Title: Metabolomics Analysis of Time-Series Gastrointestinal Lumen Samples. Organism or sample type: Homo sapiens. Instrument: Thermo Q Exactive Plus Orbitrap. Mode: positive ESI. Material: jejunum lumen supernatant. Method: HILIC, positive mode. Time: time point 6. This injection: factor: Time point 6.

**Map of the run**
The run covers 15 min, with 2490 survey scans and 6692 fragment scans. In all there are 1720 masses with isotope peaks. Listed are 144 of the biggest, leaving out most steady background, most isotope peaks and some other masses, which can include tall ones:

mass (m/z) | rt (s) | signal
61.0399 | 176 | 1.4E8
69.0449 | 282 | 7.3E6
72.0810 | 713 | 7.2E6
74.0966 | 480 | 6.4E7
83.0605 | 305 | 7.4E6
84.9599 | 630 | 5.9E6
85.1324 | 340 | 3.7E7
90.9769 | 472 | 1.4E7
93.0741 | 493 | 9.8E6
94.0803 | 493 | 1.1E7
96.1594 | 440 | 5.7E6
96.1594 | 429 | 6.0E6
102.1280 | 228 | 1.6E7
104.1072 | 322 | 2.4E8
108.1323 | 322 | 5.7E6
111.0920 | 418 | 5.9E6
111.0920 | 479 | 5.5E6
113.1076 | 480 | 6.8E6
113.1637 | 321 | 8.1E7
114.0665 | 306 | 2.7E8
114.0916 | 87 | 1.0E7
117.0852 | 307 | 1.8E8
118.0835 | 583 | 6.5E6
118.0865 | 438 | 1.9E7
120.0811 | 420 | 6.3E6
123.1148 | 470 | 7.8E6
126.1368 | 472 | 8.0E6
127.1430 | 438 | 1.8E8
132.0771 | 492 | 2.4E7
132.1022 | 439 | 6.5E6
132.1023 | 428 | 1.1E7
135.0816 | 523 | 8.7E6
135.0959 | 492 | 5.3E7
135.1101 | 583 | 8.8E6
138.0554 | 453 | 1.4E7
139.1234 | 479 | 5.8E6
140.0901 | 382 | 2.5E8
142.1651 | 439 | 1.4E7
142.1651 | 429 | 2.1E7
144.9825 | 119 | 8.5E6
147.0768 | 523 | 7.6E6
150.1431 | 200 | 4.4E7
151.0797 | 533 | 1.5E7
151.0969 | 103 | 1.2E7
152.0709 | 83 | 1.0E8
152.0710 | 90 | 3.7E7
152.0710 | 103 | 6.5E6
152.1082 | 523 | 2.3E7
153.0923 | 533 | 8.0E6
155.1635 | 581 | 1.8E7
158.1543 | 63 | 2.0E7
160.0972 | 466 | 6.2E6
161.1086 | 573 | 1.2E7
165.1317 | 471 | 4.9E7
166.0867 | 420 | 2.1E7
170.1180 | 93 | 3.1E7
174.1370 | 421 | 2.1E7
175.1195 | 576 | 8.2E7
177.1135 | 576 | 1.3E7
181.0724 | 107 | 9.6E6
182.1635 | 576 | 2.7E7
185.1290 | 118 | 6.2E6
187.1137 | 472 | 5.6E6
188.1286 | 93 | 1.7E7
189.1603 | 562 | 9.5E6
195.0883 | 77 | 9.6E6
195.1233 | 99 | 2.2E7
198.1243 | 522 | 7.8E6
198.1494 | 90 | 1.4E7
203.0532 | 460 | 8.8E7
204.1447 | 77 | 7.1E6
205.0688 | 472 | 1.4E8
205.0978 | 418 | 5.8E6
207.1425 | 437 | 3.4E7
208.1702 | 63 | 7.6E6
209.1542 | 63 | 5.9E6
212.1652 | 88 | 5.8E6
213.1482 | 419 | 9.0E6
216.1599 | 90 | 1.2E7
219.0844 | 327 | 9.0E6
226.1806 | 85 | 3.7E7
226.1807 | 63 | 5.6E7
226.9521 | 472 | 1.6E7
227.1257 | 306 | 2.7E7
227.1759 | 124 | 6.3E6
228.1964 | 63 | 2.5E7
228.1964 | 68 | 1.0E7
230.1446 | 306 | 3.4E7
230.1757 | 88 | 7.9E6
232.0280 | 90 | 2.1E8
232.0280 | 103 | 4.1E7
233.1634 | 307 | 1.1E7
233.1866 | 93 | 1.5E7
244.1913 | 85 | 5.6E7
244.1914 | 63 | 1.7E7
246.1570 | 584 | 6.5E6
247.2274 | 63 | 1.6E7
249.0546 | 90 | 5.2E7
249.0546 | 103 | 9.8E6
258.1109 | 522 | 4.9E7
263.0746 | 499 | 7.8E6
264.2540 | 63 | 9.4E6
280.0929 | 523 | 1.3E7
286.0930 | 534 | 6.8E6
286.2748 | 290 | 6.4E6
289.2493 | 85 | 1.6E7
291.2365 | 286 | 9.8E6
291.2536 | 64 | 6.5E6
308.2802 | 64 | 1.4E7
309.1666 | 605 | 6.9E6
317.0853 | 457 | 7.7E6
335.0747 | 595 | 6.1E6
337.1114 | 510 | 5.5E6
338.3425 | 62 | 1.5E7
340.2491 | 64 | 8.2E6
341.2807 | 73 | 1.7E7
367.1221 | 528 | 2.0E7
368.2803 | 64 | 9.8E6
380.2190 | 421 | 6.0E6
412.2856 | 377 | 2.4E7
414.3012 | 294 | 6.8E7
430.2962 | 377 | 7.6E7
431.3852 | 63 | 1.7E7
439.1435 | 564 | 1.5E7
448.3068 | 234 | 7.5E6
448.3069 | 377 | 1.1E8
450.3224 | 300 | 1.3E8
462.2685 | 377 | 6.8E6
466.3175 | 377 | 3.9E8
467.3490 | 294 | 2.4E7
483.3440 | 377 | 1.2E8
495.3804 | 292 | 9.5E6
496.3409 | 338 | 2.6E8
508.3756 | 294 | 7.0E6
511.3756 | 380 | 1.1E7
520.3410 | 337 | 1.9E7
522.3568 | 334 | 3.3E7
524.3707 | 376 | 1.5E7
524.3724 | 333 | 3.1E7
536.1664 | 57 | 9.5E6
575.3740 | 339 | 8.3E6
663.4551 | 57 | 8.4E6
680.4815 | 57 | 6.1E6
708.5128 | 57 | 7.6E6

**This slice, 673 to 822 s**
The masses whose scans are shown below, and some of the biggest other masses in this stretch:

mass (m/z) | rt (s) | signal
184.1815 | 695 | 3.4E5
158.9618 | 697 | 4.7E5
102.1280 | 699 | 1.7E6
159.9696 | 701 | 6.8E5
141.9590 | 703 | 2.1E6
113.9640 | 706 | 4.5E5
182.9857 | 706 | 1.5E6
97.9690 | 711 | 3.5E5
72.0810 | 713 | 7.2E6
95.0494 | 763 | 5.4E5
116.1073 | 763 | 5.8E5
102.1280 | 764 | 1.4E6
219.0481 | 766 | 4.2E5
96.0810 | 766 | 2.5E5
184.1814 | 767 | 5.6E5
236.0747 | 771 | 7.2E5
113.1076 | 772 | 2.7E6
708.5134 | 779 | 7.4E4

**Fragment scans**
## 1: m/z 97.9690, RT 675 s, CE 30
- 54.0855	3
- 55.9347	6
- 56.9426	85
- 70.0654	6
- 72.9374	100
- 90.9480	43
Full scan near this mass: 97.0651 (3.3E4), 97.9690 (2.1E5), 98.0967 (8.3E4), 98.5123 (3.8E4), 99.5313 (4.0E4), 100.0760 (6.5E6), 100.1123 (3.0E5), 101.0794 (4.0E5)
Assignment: Reads as inorganic or metal-containing ion. Confidence 0.80.

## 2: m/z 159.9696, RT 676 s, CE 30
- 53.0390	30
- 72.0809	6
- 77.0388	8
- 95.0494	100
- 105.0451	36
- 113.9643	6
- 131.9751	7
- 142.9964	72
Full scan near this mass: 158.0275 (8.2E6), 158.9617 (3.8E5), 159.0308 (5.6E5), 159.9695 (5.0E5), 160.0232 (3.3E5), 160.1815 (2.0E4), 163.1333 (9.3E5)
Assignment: Unassigned.

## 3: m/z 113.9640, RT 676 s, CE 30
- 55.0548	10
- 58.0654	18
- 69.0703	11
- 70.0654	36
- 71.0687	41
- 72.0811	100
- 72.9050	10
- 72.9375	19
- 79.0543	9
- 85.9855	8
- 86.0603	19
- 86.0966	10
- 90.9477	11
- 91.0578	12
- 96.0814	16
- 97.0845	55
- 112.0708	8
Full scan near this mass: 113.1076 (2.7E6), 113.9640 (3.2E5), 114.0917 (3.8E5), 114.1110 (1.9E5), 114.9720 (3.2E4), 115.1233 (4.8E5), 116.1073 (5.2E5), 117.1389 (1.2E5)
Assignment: Unassigned. The spectrum may be mixed.

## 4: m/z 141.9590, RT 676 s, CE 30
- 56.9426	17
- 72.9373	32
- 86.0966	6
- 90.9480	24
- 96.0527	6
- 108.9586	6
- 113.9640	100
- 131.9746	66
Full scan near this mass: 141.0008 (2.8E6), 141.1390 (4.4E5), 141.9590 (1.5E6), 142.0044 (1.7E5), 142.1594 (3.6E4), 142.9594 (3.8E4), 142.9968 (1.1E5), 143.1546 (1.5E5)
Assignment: Reads as inorganic or metal-containing ion. Confidence 0.80.

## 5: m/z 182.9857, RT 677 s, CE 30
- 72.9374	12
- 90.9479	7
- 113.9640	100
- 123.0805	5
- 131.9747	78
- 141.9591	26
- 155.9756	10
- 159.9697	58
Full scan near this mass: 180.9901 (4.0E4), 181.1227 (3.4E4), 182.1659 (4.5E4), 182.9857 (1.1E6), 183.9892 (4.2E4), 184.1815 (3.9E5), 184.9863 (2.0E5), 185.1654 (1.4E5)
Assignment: Reads as inorganic or metal-containing ion. Confidence 0.80.

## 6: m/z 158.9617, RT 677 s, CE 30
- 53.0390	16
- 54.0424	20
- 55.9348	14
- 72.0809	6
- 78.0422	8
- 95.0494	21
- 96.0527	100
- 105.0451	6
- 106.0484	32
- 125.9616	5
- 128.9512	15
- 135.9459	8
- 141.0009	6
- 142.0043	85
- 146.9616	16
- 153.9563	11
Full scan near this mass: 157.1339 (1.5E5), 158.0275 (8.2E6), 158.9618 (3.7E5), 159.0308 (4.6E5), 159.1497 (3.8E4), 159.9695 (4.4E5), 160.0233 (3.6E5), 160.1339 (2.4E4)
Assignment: Unassigned. The spectrum may be mixed.

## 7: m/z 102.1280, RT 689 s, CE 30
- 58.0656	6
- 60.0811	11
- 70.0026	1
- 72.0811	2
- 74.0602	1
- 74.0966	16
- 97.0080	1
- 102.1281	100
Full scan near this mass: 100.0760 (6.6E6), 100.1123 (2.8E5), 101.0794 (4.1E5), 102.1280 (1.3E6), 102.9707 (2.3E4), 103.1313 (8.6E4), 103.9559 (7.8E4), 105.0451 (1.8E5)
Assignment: Composition C6H16N+; not identified further. Confidence 1.00. Class: Organonitrogen compounds.
Fragment ions:
  102.1281 precursor
  74.0966 C4H12N+ (C2H4 lost)
  72.0811 C4H10N+ (C2H6 lost)
  60.0811 C3H10N+ (C3H6 lost)
  58.0656 C3H8N+ (C3H8 lost)

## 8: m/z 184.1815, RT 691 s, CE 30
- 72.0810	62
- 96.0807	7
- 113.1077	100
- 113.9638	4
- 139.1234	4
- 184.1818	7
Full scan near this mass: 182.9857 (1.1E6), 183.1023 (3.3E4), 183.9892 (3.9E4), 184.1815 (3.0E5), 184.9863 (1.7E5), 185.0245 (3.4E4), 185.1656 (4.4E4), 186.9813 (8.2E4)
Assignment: Composition C10H22N3+; not identified further. Confidence 1.00.
Fragment ions:
  184.1818 precursor
  139.1234 C8H15N2+ (C2H7N lost)
  113.1077 C6H13N2+ (C4H9N lost)
  96.0807 C6H10N+ (C4H12N2 lost)
  72.0810 C4H10N+ (C6H12N2 lost)

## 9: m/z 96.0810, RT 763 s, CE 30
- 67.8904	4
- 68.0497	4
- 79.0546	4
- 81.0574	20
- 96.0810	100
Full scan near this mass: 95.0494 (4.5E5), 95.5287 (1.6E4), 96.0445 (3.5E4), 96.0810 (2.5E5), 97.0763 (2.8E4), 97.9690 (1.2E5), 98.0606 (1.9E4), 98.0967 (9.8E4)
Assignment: C6H10N+; most likely C6H9N as [M+H]+. No structure assigned. Confidence 0.92.
Chance of each structure for C6H9N [M+H]+:
  2,5-Dimethyl-1H-pyrrole, Cc1ccc(C)[nH]1, p=0.47
  2,4-dimethyl-1H-pyrrole, Cc1c[nH]c(C)c1, p=0.06
  2,3-dimethyl-1H-pyrrole, Cc1cc[nH]c1C, p=0.05
  3,4-dimethyl-1H-pyrrole, Cc1c[nH]cc1C, p=0.03
  none of these, p=0.39
Fragment ions:
  96.0810 precursor
  79.0546 C6H7+ (NH3 lost)
  68.0497 C4H6N+ (C2H4 lost)

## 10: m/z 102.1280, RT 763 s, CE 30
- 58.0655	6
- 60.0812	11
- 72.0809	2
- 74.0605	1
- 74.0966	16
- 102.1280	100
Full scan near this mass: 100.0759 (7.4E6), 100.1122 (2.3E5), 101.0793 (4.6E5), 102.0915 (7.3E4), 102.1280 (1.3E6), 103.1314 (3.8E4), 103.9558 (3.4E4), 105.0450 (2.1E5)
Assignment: Composition C6H16N+; not identified further. Confidence 1.00. Class: Organonitrogen compounds.
Fragment ions:
  102.1280 precursor
  74.0966 C4H12N+ (C2H4 lost)
  72.0809 C4H10N+ (C2H6 lost)
  60.0812 C3H10N+ (C3H6 lost)
  58.0655 C3H8N+ (C3H8 lost)

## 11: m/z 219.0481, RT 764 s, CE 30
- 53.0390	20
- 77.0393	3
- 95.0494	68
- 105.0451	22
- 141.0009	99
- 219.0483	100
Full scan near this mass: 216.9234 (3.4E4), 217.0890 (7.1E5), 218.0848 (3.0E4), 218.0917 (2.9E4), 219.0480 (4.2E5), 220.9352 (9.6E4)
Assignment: C12H11O2S+; most likely C12H10O2S as [M+H]+. No structure assigned. Confidence 1.00. Class: Benzene and substituted derivatives.
Chance of each structure for C12H10O2S [M+H]+:
  Diphenylsulfone, O=S(=O)(c1ccccc1)c1ccccc1, p=0.47
  none of these, p=0.53
Fragment ions:
  219.0483 precursor
  141.0009 C6H5O2S+ (C6H6 lost)
  95.0494 C6H7O+ (C6H4OS lost)
  53.0390 C4H5+ (C8H6O2S lost)

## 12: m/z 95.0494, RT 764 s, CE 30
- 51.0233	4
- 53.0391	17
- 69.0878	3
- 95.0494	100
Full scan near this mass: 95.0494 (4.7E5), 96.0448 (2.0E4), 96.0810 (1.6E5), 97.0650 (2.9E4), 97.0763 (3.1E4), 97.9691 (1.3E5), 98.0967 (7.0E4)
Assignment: Composition C6H7O+; not identified further. Confidence 0.97.
Chance of each structure:
  hex-1-en-3-yn-1-one, CCC#CC=C=O as [M+H]+, p=0.13
  1-ethynylcyclopropane-1-carbaldehyde, C#CC1(C=O)CC1 as [M+H]+, p=0.07
  7-oxabicyclo[2.2.1]hept-2-yne, C1#CC2CCC1O2 as [M+H]+, p=0.05
  2-(Methoxymethyl)furan, COCc1ccco1 as [M+H-H2O]+, p=0.04
  none of these, p=0.71
Fragment ions:
  95.0494 precursor
  53.0391 C4H5+ (C2H2O lost)
  51.0233 C4H3+ (C2H4O lost)

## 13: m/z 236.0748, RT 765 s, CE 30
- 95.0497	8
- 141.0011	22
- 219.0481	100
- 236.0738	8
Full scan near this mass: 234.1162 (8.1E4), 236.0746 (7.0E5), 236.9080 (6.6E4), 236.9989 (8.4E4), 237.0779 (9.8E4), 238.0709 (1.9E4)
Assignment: [M+NH4]+ of C12H10O2S: Diphenylsulfone, O=S(=O)(c1ccccc1)c1ccccc1. Confidence 0.95.
Chance of each structure for C12H10O2S [M+NH4]+:
  Diphenylsulfone, O=S(=O)(c1ccccc1)c1ccccc1, p=0.95
  none of these, p=0.05
Fragment ions:
  236.0738 precursor
  219.0481 C12H11O2S+ (NH3 lost)
  141.0011 C6H5O2S+ (C6H9N lost)
  95.0497 C6H7O+ (C6H7NOS lost)

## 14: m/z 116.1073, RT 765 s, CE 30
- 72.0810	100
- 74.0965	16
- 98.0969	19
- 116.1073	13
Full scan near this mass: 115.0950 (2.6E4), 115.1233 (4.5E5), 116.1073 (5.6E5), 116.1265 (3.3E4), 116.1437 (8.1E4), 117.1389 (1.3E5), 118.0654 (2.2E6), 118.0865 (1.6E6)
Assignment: Composition C6H14NO+; not identified further. Confidence 1.00.
Fragment ions:
  116.1073 precursor
  98.0969 C6H12N+ (H2O lost)
  74.0965 C4H12N+ (C2H2O lost)
  72.0810 C4H10N+ (C2H4O lost)

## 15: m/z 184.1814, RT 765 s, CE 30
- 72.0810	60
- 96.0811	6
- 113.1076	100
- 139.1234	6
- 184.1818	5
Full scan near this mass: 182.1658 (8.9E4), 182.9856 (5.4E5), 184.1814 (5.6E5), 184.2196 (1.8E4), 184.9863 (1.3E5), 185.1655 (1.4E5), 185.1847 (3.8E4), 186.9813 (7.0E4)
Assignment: Composition C10H22N3+; not identified further. Confidence 1.00.
Fragment ions:
  184.1818 precursor
  139.1234 C8H15N2+ (C2H7N lost)
  113.1076 C6H13N2+ (C4H9N lost)
  96.0811 C6H10N+ (C4H12N2 lost)
  72.0810 C4H10N+ (C6H12N2 lost)

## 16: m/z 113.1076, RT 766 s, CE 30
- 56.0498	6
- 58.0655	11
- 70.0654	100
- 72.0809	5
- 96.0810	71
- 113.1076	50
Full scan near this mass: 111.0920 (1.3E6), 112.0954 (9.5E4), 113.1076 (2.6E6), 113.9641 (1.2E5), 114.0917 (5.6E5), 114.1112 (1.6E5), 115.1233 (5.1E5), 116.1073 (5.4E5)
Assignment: Composition C6H13N2+; not identified further. Confidence 1.00.
Fragment ions:
  113.1076 precursor
  96.0810 C6H10N+ (NH3 lost)
  72.0809 C4H10N+ (C2H3N lost)
  70.0654 C4H8N+ (C2H5N lost)
  58.0655 C3H8N+ (C3H5N lost)
  56.0498 C3H6N+ (C3H7N lost)

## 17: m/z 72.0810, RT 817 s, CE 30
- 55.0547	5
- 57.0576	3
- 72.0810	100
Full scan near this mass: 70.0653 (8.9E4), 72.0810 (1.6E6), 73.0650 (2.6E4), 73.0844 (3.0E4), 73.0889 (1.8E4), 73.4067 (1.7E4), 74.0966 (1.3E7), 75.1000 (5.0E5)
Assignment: C4H10N+; most likely C4H9N as [M+H]+. No structure assigned. Confidence 0.92.
Chance of each structure:
  Pyrrolidine, C1CCNC1 as [M+H]+, p=0.25
  1-amino-2-methylpropan-2-ol, CC(C)(O)CN as [M+H-H2O]+, p=0.05
  none of these, p=0.70
Fragment ions:
  72.0810 precursor
  55.0547 C4H7+ (NH3 lost)

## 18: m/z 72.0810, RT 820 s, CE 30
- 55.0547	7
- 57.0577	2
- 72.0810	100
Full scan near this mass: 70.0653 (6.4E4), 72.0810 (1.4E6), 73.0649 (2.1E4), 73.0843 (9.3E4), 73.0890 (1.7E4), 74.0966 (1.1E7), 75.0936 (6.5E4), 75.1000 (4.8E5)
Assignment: C4H10N+; most likely C4H9N as [M+H]+. No structure assigned. Confidence 0.92.
Chance of each structure:
  Pyrrolidine, C1CCNC1 as [M+H]+, p=0.25
  1-amino-2-methylpropan-2-ol, CC(C)(O)CN as [M+H-H2O]+, p=0.05
  none of these, p=0.70
Fragment ions:
  72.0810 precursor
  55.0547 C4H7+ (NH3 lost)

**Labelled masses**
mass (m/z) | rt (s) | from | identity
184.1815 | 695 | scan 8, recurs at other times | C10H22N3+ (perhaps background, or a peak's tail)
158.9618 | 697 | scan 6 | no label
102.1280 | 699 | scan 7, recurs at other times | C6H16N+ (perhaps background, or a peak's tail)
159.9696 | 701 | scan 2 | no label
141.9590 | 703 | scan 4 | probably an inorganic or metal-containing ion
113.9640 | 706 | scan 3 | no label
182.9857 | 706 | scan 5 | probably an inorganic or metal-containing ion
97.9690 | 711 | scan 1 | probably an inorganic or metal-containing ion
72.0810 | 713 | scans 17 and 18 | probably C4H9N [M+H]+
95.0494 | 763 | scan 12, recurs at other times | C6H7O+ (perhaps background, or a peak's tail)
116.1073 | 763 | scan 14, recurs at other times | C6H14NO+ (perhaps background, or a peak's tail)
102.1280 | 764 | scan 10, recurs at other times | C6H16N+ (perhaps background, or a peak's tail)
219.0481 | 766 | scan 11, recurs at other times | probably C12H10O2S [M+H]+ (perhaps background, or a peak's tail)
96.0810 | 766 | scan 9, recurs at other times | probably C6H9N [M+H]+ (perhaps background, or a peak's tail)
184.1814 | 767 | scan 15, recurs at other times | C10H22N3+ (perhaps background, or a peak's tail)
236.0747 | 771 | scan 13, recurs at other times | Diphenylsulfone, C12H10O2S [M+NH4]+, usually a lab contaminant (perhaps background, or a peak's tail)
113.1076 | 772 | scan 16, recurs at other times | C6H13N2+ (perhaps background, or a peak's tail)
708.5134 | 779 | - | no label